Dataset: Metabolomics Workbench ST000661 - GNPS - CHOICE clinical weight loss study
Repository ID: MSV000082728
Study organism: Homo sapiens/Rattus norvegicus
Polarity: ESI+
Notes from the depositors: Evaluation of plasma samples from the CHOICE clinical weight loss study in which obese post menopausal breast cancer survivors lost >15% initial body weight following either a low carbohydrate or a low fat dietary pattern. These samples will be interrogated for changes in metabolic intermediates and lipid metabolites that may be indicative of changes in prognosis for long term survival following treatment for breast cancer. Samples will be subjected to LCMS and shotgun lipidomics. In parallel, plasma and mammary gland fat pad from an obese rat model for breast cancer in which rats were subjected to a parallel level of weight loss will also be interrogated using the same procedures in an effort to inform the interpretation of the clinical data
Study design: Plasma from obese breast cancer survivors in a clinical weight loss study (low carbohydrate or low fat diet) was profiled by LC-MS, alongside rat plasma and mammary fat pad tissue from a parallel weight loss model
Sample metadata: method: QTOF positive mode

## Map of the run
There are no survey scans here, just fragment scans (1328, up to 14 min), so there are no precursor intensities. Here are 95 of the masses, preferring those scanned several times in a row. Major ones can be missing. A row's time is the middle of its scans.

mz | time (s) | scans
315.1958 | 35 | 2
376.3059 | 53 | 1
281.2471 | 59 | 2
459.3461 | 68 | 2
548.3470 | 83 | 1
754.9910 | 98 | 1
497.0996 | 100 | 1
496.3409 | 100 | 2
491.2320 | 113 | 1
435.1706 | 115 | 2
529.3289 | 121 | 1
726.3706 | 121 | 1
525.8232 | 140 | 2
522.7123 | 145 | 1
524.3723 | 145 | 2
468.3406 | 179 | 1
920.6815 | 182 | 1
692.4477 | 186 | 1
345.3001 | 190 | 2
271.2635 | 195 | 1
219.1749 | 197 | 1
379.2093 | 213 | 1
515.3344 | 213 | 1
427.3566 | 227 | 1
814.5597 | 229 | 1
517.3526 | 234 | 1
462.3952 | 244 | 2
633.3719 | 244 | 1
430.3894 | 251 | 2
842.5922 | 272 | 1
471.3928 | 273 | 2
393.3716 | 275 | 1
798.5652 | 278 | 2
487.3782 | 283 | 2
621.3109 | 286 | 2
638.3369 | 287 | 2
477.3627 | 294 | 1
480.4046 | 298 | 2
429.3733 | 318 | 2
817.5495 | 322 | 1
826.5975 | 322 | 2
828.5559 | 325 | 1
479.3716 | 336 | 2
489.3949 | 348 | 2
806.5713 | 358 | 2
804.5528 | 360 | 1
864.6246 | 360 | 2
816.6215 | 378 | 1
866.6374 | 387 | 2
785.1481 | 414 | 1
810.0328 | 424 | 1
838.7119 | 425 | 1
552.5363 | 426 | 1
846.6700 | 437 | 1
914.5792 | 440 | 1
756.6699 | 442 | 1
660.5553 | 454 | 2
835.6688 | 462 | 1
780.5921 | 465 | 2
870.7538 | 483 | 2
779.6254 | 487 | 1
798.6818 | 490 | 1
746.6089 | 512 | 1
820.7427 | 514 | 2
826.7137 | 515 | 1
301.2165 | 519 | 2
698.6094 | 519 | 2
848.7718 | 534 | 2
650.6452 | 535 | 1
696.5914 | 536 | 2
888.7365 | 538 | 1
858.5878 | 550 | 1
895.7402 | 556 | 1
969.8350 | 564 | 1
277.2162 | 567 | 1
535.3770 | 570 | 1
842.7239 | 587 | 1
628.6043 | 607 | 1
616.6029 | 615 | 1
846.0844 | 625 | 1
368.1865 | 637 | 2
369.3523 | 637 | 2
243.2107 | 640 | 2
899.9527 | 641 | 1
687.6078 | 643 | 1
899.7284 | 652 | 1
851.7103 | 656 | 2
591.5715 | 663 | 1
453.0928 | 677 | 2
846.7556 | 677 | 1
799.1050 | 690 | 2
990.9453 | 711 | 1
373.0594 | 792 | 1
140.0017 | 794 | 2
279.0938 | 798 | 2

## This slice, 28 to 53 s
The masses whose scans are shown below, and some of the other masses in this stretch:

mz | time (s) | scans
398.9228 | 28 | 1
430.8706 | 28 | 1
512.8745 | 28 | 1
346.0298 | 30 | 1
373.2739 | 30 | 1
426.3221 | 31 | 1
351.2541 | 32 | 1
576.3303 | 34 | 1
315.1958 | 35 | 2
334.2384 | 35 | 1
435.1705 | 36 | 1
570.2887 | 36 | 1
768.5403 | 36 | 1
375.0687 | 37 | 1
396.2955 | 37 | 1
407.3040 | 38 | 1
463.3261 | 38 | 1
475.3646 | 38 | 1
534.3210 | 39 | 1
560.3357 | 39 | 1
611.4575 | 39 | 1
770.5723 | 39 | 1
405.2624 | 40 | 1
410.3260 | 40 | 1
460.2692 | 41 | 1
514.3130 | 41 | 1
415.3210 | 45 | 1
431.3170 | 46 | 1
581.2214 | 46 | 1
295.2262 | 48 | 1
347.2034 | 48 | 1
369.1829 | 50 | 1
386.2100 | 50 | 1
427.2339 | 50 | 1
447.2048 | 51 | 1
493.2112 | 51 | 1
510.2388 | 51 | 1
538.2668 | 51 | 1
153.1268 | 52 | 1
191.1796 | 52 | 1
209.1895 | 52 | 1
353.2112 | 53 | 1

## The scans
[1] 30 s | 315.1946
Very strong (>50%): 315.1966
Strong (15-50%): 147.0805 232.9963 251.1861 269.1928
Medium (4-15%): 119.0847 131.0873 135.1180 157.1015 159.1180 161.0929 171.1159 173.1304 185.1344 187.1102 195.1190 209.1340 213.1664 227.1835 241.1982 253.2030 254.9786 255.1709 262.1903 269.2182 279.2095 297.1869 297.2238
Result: Tentative composition C20H27O3+. A better scan would help confirm this.

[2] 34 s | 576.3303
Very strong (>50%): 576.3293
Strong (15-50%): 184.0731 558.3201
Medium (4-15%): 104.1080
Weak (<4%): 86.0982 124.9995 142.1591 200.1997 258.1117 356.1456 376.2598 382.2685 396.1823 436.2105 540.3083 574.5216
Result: Likely formula C28H50NO9P ([M+H]+, ion C28H51NO9P+). (p = 0.94).
Peaks: 576.3293: precursor; 558.3201: C28H49NO8P+ loss of H2O; 540.3083: C28H47NO7P+ loss of 2 H2O; 436.2105: C19H35NO8P+ loss of C9H16O; 184.0731: C5H15NO4P+; 124.9995: C2H6O4P+; 104.1080: C5H14NO+

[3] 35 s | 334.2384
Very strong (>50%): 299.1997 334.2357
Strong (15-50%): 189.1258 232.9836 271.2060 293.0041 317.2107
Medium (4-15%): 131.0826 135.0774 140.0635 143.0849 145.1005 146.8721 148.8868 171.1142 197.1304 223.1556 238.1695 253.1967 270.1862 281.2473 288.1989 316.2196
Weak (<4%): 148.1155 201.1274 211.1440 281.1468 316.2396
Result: Likely formula C20H28O3 ([M+NH4]+, ion C20H32NO3+). (p = 0.94).
Structure candidates for C20H28O3 [M+NH4]+, most likely first: CC(C)(O)c1ccc2c(c1)CCC1C(C)(C(=O)O)CCCC21C: 0.11; CC(C)c1ccc2c(c1)C(O)CC1C(C)(C(=O)O)CCCC21C: 0.03; other: 0.86
Peaks: 334.2357: precursor; 317.2107: C20H29O3+ loss of NH3; 299.1997: C20H27O2+ loss of H2O + NH3; 271.2060: C19H27O+ loss of CH5NO2; 270.1862: C18H24NO+; 253.1967: C19H25+; 201.1274: C14H17O+ loss of C6H15NO2; 145.1005: C11H13+ loss of C9H19NO3; 143.0849: C11H11+ loss of C9H21NO3

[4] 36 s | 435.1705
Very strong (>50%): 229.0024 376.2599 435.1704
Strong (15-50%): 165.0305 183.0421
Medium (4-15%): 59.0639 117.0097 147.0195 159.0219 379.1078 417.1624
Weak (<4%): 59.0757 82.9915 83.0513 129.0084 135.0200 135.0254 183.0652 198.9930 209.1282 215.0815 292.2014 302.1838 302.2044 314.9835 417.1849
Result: Likely formula C19H32O7P2 ([M+H]+, ion C19H33O7P2+). A better scan would help confirm this. (p = 0.88).
Structure candidates for C19H32O7P2 [M+H]+, most likely first: CC(C)(C)c1ccc(OP2OCC(CO)(COP(O)O)CO2)c(C(C)(C)C)c1 (in silico): 0.16; other: 0.84
Peaks: 435.1704: precursor; 379.1078: C15H25O7P2+ loss of C4H8; 229.0024: C5H11O6P2+; 165.0305: C5H10O4P+; 135.0200: C4H8O3P+

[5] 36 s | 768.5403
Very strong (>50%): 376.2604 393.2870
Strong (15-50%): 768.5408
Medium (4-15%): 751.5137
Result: Likely formula C21H33N3O3 ([2M+NH4]+, ion C42H70N7O6+). Another ion of the same compound would help confirm this. (p = 0.72).
Peaks: 768.5408: precursor; 751.5137: C42H67N6O6+ loss of NH3; 393.2870: C21H37N4O3+; 376.2604: C21H34N3O3+

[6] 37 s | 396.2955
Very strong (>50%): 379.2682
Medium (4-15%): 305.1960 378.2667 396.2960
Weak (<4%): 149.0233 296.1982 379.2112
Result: Neutral losses: NH3 to 379.2682. Candidate ion formulas, none certain: C19H42NO7+, score 0.68. If right, neutral C19H38O7, [M+NH4]+. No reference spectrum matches.

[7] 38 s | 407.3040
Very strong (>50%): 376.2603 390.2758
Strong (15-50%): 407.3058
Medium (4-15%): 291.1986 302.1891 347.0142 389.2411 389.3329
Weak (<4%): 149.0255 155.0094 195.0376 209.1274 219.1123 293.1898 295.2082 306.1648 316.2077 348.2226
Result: Tentative composition C22H39N4O3+. A better scan would help confirm this. (p = 0.59).
Peaks: 407.3058: precursor; 390.2758: C22H36N3O3+ loss of NH3; 376.2603: C21H34N3O3+ loss of CH5N

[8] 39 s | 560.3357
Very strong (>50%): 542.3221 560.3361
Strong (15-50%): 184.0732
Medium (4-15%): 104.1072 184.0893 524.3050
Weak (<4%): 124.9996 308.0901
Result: Likely the lipid LPC 20:4;O (C28H50NO8P, [M+H]+). (p = 0.78).
Peaks: 560.3361: precursor; 542.3221: C28H49NO7P+ loss of H2O; 184.0732: C5H15NO4P+; 104.1072: C5H14NO+

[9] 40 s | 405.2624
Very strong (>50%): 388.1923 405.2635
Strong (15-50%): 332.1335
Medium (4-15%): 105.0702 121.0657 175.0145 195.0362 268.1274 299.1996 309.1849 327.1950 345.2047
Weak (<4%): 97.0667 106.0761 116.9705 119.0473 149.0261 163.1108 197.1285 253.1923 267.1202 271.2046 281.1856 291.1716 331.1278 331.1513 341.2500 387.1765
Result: Small ions: 121.0657 C8H9O+, 105.0702 C8H9+. Formula: undetermined. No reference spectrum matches.

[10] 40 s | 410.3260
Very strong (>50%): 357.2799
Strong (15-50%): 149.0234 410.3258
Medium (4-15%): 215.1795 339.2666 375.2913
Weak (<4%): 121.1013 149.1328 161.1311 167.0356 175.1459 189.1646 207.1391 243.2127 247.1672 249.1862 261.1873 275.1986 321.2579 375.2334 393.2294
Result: ChenoDeoxyCholic acid, CC(CCC(=O)O)C1CCC2C3C(O)CC4CC(O)CCC4(C)C3CCC12C or a close isomer (C24H40O4, [M+NH4]+). (p = 0.92).
Peaks: 410.3258: precursor; 375.2913: C24H39O3+ loss of H2O + NH3; 357.2799: C24H37O2+ loss of 2 H2O + NH3; 339.2666: C24H35O+; 215.1795: C16H23+; 149.0234: C8H5O3+

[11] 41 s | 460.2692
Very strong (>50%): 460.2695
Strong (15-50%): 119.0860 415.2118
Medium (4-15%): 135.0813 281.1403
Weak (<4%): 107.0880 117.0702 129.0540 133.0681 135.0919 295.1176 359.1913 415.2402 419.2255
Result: Tentative composition C26H38NO6+. (p = 0.59).
Peaks: 460.2695: precursor; 415.2118: C24H31O6+ loss of C2H7N; 295.1176: C15H19O6+ loss of C11H19N; 281.1403: C15H21O5+ loss of C11H17NO; 135.0813: C9H11O+; 119.0860: C9H11+

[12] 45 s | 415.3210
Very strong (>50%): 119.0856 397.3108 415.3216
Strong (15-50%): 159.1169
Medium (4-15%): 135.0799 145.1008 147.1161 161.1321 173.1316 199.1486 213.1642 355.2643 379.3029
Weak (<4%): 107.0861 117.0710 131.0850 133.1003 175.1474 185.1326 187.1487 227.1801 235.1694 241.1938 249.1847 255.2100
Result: The ion is C27H43O3+. (p = 1.00). Likely class: Steroids and steroid derivatives.
Peaks: 415.3216: precursor; 397.3108: C27H41O2+ loss of H2O; 355.2643: C24H35O2+ loss of C3H8O; 213.1642: C16H21+; 199.1486: C15H19+; 173.1316: C13H17+; 161.1321: C12H17+; 159.1169: C12H15+; 147.1161: C11H15+; 145.1008: C11H13+; 135.0799: C9H11O+; 119.0856: C9H11+

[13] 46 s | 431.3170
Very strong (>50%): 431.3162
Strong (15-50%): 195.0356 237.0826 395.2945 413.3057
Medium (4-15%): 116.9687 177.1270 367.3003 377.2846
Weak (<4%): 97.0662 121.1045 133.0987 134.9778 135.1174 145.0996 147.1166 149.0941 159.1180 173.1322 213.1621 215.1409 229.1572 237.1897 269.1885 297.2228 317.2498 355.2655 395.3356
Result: Tentative composition C27H43O4+. A better scan would help confirm this. (p = 0.87).
Peaks: 431.3162: precursor; 413.3057: C27H41O3+ loss of H2O; 395.2945: C27H39O2+ loss of 2 H2O; 377.2846: C27H37O+ loss of 3 H2O; 367.3003: C26H39O+ loss of CH2O2 + H2O; 317.2498: C21H33O2+ loss of C6H10O2; 297.2228: C21H29O+ loss of C6H14O3; 177.1270: C12H17O+; 173.1322: C13H17+; 147.1166: C11H15+

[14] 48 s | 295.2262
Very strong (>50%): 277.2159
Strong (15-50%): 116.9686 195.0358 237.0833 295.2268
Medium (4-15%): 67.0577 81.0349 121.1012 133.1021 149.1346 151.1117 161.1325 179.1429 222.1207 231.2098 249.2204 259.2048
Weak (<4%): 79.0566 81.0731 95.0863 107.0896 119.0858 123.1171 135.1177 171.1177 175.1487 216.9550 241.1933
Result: The ion is C18H31O3+. A better scan would help confirm this. (p = 0.96).
Peaks: 295.2268: precursor; 277.2159: C18H29O2+ loss of H2O; 259.2048: C18H27O+ loss of 2 H2O; 249.2204: C17H29O+ loss of CH2O2; 231.2098: C17H27+ loss of CH2O2 + H2O; 179.1429: C12H19O+ loss of C6H12O2; 161.1325: C12H17+ loss of C6H14O3; 151.1117: C10H15O+ loss of C8H16O2; 133.1021: C10H13+ loss of C8H18O3; 121.1012: C9H13+ loss of C9H18O3

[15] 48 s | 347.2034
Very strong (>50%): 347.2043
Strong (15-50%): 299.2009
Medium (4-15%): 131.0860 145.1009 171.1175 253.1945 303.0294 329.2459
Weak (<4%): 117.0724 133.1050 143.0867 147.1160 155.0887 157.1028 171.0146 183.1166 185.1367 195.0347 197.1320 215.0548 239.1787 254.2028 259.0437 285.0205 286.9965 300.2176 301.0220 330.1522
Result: Neutral losses: CH4S to 299.2009. Small ions: 171.1175 C13H15+, 145.1009 C11H13+, 131.0860 C10H11+. Candidate ion formulas, none certain: C21H31O2S+, score 0.09. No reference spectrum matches.

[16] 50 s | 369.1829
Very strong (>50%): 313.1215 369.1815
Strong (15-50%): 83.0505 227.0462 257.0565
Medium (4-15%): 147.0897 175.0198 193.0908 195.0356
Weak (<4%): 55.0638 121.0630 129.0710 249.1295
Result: Tentative composition C21H25N2O4+. A better scan would help confirm this.

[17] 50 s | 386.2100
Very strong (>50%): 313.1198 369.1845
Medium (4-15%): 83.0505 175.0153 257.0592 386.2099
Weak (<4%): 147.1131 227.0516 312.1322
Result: Tentative composition C19H33NO5P+. (p = 0.57).
Peaks: 386.2099: precursor; 369.1845: C19H30O5P+ loss of NH3; 313.1198: C15H22O5P+ loss of C4H11N; 175.0153: C6H8O4P+

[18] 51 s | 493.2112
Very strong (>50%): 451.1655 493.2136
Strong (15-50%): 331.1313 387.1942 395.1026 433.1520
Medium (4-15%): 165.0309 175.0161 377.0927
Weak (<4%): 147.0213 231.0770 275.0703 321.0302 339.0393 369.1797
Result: Tentative composition C22H39O8P2+. Another ion of the same compound would help confirm this. (p = 0.59).
Peaks: 493.2136: precursor; 451.1655: C19H33O8P2+ loss of C3H6; 433.1520: C19H31O7P2+ loss of C3H8O; 395.1026: C15H25O8P2+ loss of C7H14; 377.0927: C15H23O7P2+ loss of C7H16O; 175.0161: C6H8O4P+; 165.0309: C5H10O4P+

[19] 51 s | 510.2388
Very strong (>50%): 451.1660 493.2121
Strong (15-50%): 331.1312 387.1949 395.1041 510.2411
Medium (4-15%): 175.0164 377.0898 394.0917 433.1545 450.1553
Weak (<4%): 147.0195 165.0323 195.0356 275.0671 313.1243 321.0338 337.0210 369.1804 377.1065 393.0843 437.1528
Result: Likely formula C22H38O8P2 ([M+NH4]+, ion C22H42NO8P2+). A better scan would help confirm this. (p = 0.80).
Peaks: 510.2411: precursor; 493.2121: C22H39O8P2+ loss of NH3; 451.1660: C19H33O8P2+ loss of C3H9N; 433.1545: C19H31O7P2+; 395.1041: C15H25O8P2+ loss of C7H17N; 175.0164: C6H8O4P+

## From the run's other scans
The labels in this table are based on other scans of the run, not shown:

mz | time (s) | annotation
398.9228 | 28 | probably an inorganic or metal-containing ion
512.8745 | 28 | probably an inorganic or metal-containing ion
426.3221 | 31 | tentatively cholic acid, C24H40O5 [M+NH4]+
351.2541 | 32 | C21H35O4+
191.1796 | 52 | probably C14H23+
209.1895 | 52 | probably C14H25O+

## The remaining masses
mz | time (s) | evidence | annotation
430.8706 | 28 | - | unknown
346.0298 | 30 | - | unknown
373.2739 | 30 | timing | probably [M+H-2H2O]+ of the molecule that gives 426.3221 (tentatively cholic acid)
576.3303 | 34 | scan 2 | probably C28H50NO9P [M+H]+
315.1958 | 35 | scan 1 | tentatively C20H27O3+
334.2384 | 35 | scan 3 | probably C20H28O3 [M+NH4]+
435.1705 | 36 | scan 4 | probably C19H32O7P2 [M+H]+
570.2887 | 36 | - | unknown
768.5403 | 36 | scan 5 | probably C21H33N3O3 [2M+NH4]+
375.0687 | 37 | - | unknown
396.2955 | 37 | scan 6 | unknown
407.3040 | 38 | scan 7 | tentatively C22H39N4O3+
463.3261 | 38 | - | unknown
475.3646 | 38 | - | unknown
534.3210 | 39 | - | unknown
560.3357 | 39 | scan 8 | likely LPC 20:4;O, C28H50NO8P [M+H]+
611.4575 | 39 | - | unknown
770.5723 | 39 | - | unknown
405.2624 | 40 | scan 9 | unknown
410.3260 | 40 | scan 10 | ChenoDeoxyCholic acid or an isomer, C24H40O4 [M+NH4]+
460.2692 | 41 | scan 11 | tentatively C26H38NO6+
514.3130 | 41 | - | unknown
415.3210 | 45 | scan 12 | C27H43O3+
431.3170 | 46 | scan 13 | tentatively C27H43O4+
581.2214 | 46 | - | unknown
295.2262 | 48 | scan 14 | probably C18H31O3+
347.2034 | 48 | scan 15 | unknown
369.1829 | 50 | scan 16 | tentatively C21H25N2O4+
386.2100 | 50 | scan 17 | tentatively C19H33NO5P+
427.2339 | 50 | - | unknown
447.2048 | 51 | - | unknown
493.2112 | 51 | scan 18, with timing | probably [M+H]+ of the molecule that gives 510.2388 (C22H38O8P2)
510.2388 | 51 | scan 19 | probably C22H38O8P2 [M+NH4]+
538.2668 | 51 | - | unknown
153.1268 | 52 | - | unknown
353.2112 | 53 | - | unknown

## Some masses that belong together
- At 31 s, 2 masses probably come from one molecule, tentatively cholic acid (C24H40O5): 426.3221 [M+NH4]+ and 373.2739 [M+H-2H2O]+.
- At 51 s, 2 masses probably come from one molecule, C22H38O8P2: 510.2388 [M+NH4]+ and 493.2112 [M+H]+.